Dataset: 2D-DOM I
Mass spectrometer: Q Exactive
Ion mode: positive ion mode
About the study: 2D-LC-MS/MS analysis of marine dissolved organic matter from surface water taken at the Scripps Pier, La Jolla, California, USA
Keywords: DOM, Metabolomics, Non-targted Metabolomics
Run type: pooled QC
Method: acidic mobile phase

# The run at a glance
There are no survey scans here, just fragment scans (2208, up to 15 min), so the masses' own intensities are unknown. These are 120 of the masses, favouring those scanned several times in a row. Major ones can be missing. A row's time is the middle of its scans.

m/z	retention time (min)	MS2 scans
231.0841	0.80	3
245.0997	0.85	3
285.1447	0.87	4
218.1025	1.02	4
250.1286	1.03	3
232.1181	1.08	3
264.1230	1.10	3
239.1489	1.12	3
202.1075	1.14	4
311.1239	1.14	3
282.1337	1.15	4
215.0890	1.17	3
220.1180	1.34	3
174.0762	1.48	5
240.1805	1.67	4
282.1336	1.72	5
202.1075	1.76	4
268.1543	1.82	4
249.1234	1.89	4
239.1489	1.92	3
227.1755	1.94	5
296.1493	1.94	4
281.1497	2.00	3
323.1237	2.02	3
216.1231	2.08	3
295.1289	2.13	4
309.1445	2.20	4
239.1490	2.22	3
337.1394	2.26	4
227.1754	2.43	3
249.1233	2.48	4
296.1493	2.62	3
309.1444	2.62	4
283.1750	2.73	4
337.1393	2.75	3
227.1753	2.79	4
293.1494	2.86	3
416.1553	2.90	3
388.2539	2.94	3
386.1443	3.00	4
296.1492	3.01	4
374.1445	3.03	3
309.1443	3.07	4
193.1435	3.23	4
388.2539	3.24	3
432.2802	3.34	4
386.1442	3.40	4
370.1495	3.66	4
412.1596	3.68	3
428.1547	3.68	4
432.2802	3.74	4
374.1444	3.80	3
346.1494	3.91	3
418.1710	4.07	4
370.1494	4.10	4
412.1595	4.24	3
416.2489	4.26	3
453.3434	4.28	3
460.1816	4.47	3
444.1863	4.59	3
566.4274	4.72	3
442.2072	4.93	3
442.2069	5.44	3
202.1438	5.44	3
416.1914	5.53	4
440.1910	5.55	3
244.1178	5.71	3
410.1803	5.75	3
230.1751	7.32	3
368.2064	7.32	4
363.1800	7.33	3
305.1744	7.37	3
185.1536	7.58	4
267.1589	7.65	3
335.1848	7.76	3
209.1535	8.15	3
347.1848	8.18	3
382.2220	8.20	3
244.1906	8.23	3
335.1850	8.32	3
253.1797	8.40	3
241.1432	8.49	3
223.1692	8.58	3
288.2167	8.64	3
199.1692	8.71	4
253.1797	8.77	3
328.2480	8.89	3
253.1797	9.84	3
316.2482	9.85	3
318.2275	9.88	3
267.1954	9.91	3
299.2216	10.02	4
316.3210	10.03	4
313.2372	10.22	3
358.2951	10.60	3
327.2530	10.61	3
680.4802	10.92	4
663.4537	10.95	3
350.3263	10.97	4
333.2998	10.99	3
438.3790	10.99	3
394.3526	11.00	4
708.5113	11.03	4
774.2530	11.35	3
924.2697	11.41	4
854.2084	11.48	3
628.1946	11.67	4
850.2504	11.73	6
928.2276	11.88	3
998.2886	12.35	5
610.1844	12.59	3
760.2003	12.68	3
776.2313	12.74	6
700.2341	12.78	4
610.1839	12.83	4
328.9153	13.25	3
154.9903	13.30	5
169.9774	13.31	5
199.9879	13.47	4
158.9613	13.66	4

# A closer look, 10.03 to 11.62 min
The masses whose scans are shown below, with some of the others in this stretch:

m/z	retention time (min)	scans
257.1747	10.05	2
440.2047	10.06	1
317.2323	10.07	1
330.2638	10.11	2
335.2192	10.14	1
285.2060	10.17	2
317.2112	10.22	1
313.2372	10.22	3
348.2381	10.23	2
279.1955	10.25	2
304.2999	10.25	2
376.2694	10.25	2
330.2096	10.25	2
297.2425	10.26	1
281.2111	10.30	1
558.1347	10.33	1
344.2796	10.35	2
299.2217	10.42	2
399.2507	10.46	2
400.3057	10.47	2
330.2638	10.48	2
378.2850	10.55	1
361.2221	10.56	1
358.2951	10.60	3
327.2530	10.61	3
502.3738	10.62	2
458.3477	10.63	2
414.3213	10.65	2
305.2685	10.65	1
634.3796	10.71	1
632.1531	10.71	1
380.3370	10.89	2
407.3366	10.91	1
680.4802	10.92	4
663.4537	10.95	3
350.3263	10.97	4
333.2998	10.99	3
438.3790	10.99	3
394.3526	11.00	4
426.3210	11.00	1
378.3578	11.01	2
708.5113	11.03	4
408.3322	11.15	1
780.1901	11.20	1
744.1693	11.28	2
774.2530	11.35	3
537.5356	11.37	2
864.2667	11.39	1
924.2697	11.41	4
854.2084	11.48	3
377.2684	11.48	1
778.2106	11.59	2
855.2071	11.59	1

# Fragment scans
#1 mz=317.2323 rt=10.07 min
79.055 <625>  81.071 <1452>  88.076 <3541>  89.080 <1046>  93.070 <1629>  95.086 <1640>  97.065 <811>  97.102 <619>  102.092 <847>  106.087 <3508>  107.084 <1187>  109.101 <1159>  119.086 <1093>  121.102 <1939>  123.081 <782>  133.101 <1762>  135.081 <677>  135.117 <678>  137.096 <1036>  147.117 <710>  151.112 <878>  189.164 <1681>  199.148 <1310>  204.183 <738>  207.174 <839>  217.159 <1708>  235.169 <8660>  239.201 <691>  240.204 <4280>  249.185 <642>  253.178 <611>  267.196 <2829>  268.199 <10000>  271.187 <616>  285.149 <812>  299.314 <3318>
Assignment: Ion C17H33O5+, likely [M+H]+ of C17H32O5; structure open.
Peak formulas, by exact mass:
  79.055 C6H7+
  81.071 C6H9+
  93.070 C7H9+
  95.086 C7H11+
  97.065 C6H9O+
  97.102 C7H13+
  109.101 C8H13+
  119.086 C9H11+
  121.102 C9H13+
  123.081 C8H11O+
  133.101 C10H13+
  135.081 C9H11O+
  135.117 C10H15+
  137.096 C9H13O+
  147.117 C11H15+
  151.112 C10H15O+
  189.164 C14H21+
  199.148 C15H19+
  207.174 C14H23O+
  217.159 C15H21O+
  235.169 C15H23O2+
  239.201 C15H27O2+
  249.185 C16H25O2+
  267.196 C16H27O3+

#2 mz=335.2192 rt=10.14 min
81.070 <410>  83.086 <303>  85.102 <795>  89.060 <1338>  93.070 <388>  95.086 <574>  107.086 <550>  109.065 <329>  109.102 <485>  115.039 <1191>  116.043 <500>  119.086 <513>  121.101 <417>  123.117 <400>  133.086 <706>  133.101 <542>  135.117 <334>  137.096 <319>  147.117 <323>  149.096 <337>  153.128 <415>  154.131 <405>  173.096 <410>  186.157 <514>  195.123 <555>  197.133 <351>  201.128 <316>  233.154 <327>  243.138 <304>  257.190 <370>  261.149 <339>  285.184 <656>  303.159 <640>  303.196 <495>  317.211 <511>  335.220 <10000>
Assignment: Tentative composition C18H32NaO4+.
Peak formulas, by exact mass:
  81.070 C6H9+
  83.086 C6H11+
  85.102 C6H13+
  93.070 C7H9+
  95.086 C7H11+
  107.086 C8H11+
  109.065 C7H9O+
  109.102 C8H13+
  115.039 C5H7O3+
  119.086 C9H11+
  121.101 C9H13+
  123.117 C9H15+
  133.101 C10H13+
  135.117 C10H15+
  137.096 C9H13O+
  147.117 C11H15+
  149.096 C10H13O+
  153.128 C10H17O+
  173.096 C12H13O+
  197.133 C15H17+
  233.154 C15H21O2+
  335.220 C18H32NaO4+ precursor

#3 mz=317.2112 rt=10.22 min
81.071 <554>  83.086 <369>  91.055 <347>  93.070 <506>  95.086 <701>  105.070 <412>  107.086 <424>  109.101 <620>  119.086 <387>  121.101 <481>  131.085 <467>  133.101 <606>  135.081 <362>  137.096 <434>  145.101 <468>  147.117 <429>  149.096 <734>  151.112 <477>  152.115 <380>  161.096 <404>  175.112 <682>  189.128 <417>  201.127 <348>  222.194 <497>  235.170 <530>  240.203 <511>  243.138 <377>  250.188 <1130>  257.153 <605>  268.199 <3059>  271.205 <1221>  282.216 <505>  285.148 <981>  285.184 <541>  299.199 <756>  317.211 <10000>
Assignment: Composition C20H29O3+; not identified further.
Peak formulas, by exact mass:
  81.071 C6H9+
  83.086 C6H11+
  91.055 C7H7+
  93.070 C7H9+
  95.086 C7H11+
  105.070 C8H9+
  107.086 C8H11+
  109.101 C8H13+
  119.086 C9H11+
  121.101 C9H13+
  131.085 C10H11+
  133.101 C10H13+
  135.081 C9H11O+
  137.096 C9H13O+
  145.101 C11H13+
  147.117 C11H15+
  149.096 C10H13O+
  151.112 C10H15O+
  161.096 C11H13O+
  175.112 C12H15O+
  189.128 C13H17O+
  201.127 C14H17O+
  235.170 C15H23O2+
  317.211 C20H29O3+ precursor

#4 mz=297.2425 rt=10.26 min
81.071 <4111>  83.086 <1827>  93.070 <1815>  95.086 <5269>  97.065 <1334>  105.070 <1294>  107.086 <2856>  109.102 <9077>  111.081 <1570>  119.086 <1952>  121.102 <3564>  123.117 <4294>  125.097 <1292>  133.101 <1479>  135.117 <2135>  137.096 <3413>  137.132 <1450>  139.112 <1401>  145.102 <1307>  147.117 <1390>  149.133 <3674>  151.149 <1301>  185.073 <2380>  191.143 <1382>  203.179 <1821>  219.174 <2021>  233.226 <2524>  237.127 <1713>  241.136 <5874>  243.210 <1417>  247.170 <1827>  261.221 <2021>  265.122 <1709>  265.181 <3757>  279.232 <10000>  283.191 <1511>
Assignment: Composition C18H33O3+; not identified further.
Peak formulas, by exact mass:
  81.071 C6H9+
  83.086 C6H11+
  93.070 C7H9+
  95.086 C7H11+
  97.065 C6H9O+
  105.070 C8H9+
  107.086 C8H11+
  109.102 C8H13+
  111.081 C7H11O+
  119.086 C9H11+
  121.102 C9H13+
  123.117 C9H15+
  125.097 C8H13O+
  133.101 C10H13+
  135.117 C10H15+
  137.096 C9H13O+
  137.132 C10H17+
  139.112 C9H15O+
  145.102 C11H13+
  147.117 C11H15+
  149.133 C11H17+
  151.149 C11H19+
  203.179 C15H23+
  219.174 C15H23O+
  233.226 C17H29+
  261.221 C18H29O+

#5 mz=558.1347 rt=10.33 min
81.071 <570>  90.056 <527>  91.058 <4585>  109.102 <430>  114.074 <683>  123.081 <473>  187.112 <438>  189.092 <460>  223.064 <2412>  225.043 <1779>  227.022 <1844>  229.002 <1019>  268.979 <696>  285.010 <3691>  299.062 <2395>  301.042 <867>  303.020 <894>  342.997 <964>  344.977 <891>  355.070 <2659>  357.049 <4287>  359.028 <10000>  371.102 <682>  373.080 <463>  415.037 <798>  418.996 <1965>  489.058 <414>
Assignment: Likely siloxane background ion.

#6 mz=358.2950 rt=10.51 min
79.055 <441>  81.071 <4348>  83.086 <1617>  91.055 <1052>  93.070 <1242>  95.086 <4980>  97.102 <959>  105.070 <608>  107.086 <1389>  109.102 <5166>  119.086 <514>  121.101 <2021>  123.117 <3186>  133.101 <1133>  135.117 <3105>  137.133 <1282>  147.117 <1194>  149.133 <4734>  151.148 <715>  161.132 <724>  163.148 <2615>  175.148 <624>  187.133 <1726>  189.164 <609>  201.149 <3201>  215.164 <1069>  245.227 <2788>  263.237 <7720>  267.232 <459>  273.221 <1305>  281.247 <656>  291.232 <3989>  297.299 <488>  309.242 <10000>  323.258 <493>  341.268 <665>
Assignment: Ion C20H40NO4+, likely [M+NH4]+ of C20H36O4; structure open.
Peak formulas, by exact mass:
  79.055 C6H7+
  81.071 C6H9+
  83.086 C6H11+
  91.055 C7H7+
  93.070 C7H9+
  95.086 C7H11+
  97.102 C7H13+
  105.070 C8H9+
  107.086 C8H11+
  109.102 C8H13+
  119.086 C9H11+
  121.101 C9H13+
  123.117 C9H15+
  133.101 C10H13+
  135.117 C10H15+
  137.133 C10H17+
  147.117 C11H15+
  149.133 C11H17+
  151.148 C11H19+
  161.132 C12H17+
  163.148 C12H19+
  175.148 C13H19+
  187.133 C10H19O3+
  189.164 C14H21+
  201.149 C11H21O3+
  245.227 C18H29+
  263.237 C18H31O+
  267.232 C17H31O2+

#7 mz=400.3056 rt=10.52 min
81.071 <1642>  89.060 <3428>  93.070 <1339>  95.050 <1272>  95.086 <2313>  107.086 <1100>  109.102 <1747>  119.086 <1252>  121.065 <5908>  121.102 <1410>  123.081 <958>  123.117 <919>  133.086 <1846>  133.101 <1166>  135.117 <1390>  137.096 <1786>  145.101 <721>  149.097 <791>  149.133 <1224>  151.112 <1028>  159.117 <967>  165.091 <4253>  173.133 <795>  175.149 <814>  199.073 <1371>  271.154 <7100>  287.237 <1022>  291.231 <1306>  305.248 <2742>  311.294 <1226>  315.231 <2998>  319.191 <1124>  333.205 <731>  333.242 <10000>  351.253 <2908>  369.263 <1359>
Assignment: Ion C22H42NO5+, likely [M+NH4]+ of C22H38O5; structure open.
Peak formulas, by exact mass:
  81.071 C6H9+
  93.070 C7H9+
  95.050 C6H7O+
  95.086 C7H11+
  107.086 C8H11+
  109.102 C8H13+
  119.086 C9H11+
  121.065 C8H9O+
  121.102 C9H13+
  123.081 C8H11O+
  123.117 C9H15+
  133.101 C10H13+
  135.117 C10H15+
  137.096 C9H13O+
  145.101 C11H13+
  149.097 C10H13O+
  149.133 C11H17+
  151.112 C10H15O+
  159.117 C12H15+
  165.091 C10H13O2+
  173.133 C13H17+
  175.149 C13H19+
  271.154 C14H23O5+
  305.248 C20H33O2+
  351.253 C21H35O4+

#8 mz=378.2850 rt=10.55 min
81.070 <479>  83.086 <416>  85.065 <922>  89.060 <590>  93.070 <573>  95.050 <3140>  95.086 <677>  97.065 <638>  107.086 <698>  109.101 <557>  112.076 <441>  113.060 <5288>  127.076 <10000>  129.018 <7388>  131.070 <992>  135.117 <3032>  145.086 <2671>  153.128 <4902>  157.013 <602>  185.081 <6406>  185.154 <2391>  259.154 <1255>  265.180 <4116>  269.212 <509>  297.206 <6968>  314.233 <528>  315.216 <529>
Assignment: Ion C19H40NO6+, likely [M+NH4]+ of C19H36O6; structure open. A better scan would help confirm this.
Peak formulas, by exact mass:
  81.070 C6H9+
  83.086 C6H11+
  85.065 C5H9O+
  89.060 C4H9O2+
  93.070 C7H9+
  95.050 C6H7O+
  95.086 C7H11+
  97.065 C6H9O+
  107.086 C8H11+
  109.101 C8H13+
  113.060 C6H9O2+
  127.076 C7H11O2+
  129.018 C5H5O4+
  131.070 C6H11O3+
  135.117 C10H15+
  145.086 C7H13O3+
  153.128 C10H17O+
  185.081 C9H13O4+
  185.154 C11H21O2+
  265.180 C16H25O3+
  269.212 C16H29O3+
  297.206 C17H29O4+
  314.233 C17H32NO4+

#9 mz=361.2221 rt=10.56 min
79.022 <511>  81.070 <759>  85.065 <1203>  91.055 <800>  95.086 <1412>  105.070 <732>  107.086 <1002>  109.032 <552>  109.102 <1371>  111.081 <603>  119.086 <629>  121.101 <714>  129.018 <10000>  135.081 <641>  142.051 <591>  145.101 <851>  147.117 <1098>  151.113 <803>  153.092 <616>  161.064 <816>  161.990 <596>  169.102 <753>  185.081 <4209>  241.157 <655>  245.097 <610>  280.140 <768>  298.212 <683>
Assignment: Tentatively Tributyl citrate, CCCCOC(=O)CC(O)(CC(=O)OCCCC)C(=O)OCCCC (C18H32O7, [M+H]+).
Peak formulas, by exact mass:
  81.070 C6H9+
  85.065 C5H9O+
  91.055 C7H7+
  95.086 C7H11+
  105.070 C8H9+
  107.086 C8H11+
  109.102 C8H13+
  111.081 C7H11O+
  119.086 C9H11+
  121.101 C9H13+
  129.018 C5H5O4+
  135.081 C9H11O+
  145.101 C11H13+
  147.117 C11H15+
  151.113 C10H15O+
  153.092 C9H13O2+
  169.102 C13H13+
  185.081 C9H13O4+
Possible structures for C18H32O7 [M+H]+ (probability):
  0.56 Tributyl citrate, CCCCOC(=O)CC(O)(CC(=O)OCCCC)C(=O)OCCCC
  0.09 tris(2-methylpropyl) 2-hydroxypropane-1,2,3-tricarboxylate, CC(C)COC(=O)CC(O)(CC(=O)OCC(C)C)C(=O)OCC(C)C
  0.08 CCCCOC(=O)CC(O)(CC(=O)OCC(C)C)C(=O)OCC(C)C
  0.07 CCCCOC(=O)CC(O)(CC(=O)OCC(C)C)C(=O)OCCCC
  0.20 not listed

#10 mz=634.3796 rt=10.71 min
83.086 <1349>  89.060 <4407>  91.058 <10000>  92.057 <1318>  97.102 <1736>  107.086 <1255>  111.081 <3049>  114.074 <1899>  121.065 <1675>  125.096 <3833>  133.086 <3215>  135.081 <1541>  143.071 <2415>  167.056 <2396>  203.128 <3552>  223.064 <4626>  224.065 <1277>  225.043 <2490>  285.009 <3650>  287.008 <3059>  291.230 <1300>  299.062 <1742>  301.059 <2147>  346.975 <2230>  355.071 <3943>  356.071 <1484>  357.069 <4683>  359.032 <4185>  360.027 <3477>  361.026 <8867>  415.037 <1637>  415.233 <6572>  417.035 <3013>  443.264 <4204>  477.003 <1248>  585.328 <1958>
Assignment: Composition C31H56NO12+; not identified further. A better scan would help confirm this.
Peak formulas, by exact mass:
  83.086 C6H11+
  89.060 C4H9O2+
  97.102 C7H13+
  107.086 C8H11+
  111.081 C7H11O+
  121.065 C8H9O+
  125.096 C8H13O+
  133.086 C6H13O3+
  135.081 C9H11O+
  143.071 C7H11O3+
  167.056 C5H11O6+
  203.128 C10H19O4+
  223.064 C14H9NO2+•
  225.043 C13H7NO3+•
  285.009 C7H9O12+
  299.062 C9H15O11+
  301.059 C15H11NO6+•
  415.233 C21H35O8+
  585.328 C30H49O11+

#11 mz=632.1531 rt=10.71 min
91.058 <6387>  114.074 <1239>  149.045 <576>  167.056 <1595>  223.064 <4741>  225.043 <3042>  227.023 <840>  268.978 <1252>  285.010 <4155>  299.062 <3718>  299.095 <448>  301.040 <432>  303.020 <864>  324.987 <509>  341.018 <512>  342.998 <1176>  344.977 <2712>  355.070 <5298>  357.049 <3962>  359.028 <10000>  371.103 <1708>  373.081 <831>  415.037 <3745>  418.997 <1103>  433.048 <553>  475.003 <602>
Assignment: Likely siloxane background ion.

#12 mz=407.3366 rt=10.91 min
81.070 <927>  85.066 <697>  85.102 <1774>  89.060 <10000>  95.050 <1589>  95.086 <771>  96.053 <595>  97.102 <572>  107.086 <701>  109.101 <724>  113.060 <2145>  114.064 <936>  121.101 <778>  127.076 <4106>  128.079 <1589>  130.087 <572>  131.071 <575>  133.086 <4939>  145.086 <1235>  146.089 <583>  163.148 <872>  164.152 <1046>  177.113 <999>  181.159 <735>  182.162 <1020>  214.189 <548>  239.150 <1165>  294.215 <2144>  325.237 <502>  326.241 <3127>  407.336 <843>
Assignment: [M+H]+ of C22H46O6; probably Laureth-5, CCCCCCCCCCCCOCCOCCOCCOCCOCCO or a near isomer. Likely class: Organooxygen compounds.
Peak formulas, by exact mass:
  81.070 C6H9+
  85.066 C5H9O+
  85.102 C6H13+
  95.050 C6H7O+
  95.086 C7H11+
  97.102 C7H13+
  107.086 C8H11+
  109.101 C8H13+
  113.060 C6H9O2+
  121.101 C9H13+
  127.076 C7H11O2+
  131.071 C6H11O3+
  145.086 C7H13O3+
  163.148 C12H19+
  181.159 C12H21O+
  239.150 C10H23O6+
  407.336 C22H47O6+ precursor
Possible structures for C22H46O6 [M+H]+ (probability):
  0.16 Laureth-5, CCCCCCCCCCCCOCCOCCOCCOCCOCCO
  0.84 not listed

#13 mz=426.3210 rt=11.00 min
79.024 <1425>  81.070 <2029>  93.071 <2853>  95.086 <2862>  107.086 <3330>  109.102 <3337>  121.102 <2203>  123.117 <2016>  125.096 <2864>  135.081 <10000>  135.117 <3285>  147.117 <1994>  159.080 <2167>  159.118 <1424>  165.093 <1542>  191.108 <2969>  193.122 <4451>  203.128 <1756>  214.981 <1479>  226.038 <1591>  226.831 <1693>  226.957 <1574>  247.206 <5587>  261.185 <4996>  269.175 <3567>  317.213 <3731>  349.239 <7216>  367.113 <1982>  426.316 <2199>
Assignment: Ion C24H44NO5+, likely [M+NH4]+ of C24H40O5; structure open.
Peak formulas, by exact mass:
  81.070 C6H9+
  93.071 C7H9+
  95.086 C7H11+
  107.086 C8H11+
  109.102 C8H13+
  121.102 C9H13+
  123.117 C9H15+
  125.096 C8H13O+
  135.081 C9H11O+
  135.117 C10H15+
  147.117 C11H15+
  159.080 C11H11O+
  159.118 C12H15+
  191.108 C12H15O2+
  193.122 C12H17O2+
  203.128 C10H19O4+
  247.206 C17H27O+
  269.175 C15H25O4+
  349.239 C21H33O4+

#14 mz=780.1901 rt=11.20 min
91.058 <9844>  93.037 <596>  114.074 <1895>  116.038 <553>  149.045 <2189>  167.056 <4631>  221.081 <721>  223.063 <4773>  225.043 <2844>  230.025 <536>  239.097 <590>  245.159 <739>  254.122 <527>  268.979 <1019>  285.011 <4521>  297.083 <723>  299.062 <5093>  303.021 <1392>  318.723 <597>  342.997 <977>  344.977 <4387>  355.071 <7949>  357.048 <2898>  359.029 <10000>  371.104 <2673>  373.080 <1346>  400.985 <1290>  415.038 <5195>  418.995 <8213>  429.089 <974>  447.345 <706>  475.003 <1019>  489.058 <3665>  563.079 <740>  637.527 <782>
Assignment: Likely siloxane background ion.

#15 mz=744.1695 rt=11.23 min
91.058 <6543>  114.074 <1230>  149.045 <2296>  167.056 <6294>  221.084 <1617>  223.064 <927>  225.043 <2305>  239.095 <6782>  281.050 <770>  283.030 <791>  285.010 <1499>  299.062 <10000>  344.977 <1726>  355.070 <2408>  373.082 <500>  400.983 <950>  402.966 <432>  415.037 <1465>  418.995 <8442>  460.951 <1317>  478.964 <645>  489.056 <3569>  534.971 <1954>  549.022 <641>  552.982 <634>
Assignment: Likely siloxane background ion.

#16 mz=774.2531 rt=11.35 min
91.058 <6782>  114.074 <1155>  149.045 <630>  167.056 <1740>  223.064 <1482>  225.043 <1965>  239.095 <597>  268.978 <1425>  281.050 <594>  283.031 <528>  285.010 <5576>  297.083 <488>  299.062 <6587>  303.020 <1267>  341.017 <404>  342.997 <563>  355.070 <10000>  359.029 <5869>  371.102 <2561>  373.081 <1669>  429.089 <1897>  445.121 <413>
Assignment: Likely siloxane background ion.

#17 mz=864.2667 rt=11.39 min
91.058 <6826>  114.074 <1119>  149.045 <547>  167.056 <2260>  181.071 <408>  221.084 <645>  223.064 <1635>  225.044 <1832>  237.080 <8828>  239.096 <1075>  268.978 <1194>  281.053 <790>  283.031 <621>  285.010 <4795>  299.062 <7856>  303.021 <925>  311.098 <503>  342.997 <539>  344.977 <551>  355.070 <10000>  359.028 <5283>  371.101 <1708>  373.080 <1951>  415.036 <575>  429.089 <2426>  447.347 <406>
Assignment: Likely siloxane background ion.

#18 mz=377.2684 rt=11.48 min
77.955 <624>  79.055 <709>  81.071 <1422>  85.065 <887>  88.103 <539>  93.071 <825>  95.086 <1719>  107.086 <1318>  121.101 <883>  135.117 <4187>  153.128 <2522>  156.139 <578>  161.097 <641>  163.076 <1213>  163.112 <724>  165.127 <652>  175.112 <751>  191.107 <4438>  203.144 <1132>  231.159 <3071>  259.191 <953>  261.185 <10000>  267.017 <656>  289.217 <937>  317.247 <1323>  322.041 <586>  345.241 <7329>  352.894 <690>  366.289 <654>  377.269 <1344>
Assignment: Ion C23H37O4+, likely [M+H]+ of C23H36O4; structure open.
Peak formulas, by exact mass:
  79.055 C6H7+
  81.071 C6H9+
  85.065 C5H9O+
  93.071 C7H9+
  95.086 C7H11+
  107.086 C8H11+
  121.101 C9H13+
  135.117 C10H15+
  153.128 C10H17O+
  161.097 C11H13O+
  163.076 C10H11O2+
  163.112 C11H15O+
  165.127 C11H17O+
  175.112 C12H15O+
  191.107 C12H15O2+
  203.144 C14H19O+
  231.159 C12H23O4+
  259.191 C14H27O4+
  261.185 C17H25O2+
  289.217 C19H29O2+
  377.269 C23H37O4+ precursor

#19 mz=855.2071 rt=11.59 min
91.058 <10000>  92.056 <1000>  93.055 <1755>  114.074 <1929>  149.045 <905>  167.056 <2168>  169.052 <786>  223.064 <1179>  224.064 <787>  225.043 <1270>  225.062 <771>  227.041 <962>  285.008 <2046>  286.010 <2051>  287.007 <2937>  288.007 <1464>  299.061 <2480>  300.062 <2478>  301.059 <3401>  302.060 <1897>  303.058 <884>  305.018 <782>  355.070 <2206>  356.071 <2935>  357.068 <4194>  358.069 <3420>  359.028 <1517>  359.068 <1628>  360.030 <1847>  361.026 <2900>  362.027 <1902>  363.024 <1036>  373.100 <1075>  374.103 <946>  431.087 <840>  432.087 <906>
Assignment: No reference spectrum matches. Formula: undetermined. Low-mass fragments fit 149.045 C5H9O5+, 93.055 C3H9O3+.

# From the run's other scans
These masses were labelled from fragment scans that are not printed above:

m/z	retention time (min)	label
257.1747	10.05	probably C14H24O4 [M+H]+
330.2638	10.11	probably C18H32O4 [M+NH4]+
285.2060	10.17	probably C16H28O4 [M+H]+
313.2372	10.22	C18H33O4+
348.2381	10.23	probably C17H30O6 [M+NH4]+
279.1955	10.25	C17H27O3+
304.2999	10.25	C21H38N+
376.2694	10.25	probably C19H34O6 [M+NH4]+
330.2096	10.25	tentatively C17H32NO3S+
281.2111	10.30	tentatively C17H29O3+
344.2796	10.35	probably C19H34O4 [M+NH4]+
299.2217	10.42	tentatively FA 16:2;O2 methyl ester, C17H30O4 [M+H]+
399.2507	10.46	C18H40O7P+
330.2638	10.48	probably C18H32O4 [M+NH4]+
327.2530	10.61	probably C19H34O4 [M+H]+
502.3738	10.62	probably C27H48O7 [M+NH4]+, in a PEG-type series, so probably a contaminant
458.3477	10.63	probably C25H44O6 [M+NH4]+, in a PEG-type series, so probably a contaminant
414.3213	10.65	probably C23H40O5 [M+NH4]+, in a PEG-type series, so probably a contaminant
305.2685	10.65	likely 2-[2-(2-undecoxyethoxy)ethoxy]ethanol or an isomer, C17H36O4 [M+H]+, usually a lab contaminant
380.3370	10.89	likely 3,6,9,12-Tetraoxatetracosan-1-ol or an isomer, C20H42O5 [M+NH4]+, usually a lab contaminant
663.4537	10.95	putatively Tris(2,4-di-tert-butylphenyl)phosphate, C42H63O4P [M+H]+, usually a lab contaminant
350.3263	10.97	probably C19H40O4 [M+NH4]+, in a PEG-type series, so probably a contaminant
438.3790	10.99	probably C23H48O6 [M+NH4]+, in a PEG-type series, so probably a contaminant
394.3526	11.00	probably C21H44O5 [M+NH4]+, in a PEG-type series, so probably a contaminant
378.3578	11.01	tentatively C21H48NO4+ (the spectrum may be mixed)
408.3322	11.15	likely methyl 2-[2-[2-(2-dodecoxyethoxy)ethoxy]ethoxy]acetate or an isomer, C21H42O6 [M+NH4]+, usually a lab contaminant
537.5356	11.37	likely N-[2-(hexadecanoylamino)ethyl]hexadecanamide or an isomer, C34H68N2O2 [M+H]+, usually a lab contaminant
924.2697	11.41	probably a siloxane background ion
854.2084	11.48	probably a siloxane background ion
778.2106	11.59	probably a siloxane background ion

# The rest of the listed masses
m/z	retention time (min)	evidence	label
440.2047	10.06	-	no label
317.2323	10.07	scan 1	probably C17H32O5 [M+H]+
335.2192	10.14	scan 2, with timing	probably [M+Na]+ of the molecule that gives 330.2638 (C18H32O4)
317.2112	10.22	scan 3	C20H29O3+
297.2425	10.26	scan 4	C18H33O3+
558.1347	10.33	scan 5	probably a siloxane background ion
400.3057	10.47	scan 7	probably C22H38O5 [M+NH4]+
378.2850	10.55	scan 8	probably C19H36O6 [M+NH4]+
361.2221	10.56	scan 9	tentatively Tributyl citrate, C18H32O7 [M+H]+, usually a lab contaminant
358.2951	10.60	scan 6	probably C20H36O4 [M+NH4]+
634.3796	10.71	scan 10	probably C31H56NO12+
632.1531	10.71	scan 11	probably a siloxane background ion
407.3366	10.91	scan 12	likely Laureth-5 or an isomer, C22H46O6 [M+H]+, usually a lab contaminant
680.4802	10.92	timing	probably [M+NH4]+ of the molecule that gives 663.4537 (putatively Tris(2,4-di-tert-butylphenyl)phosphate), usually a lab contaminant
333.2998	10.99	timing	probably [M+H]+ of the molecule that gives 350.3263 (C19H40O4), in a PEG-type series, so probably a contaminant
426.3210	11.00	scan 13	probably C24H40O5 [M+NH4]+
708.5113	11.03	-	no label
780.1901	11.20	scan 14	probably a siloxane background ion
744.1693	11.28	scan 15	probably a siloxane background ion
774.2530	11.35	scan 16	probably a siloxane background ion
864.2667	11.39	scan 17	probably a siloxane background ion
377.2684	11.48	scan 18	probably C23H36O4 [M+H]+
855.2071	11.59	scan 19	no label

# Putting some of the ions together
- At 10.11 min, 2 masses probably come from one molecule, C18H32O4: 330.2638 [M+NH4]+ and 335.2192 [M+Na]+.
- At 10.95 min, 2 masses probably come from one molecule, putatively Tris(2,4-di-tert-butylphenyl)phosphate (C42H63O4P), usually a lab contaminant: 663.4537 [M+H]+ and 680.4802 [M+NH4]+.
- At 10.97 min, 2 masses probably come from one molecule, C19H40O4, in a PEG-type series, so probably a contaminant: 350.3263 [M+NH4]+ and 333.2998 [M+H]+.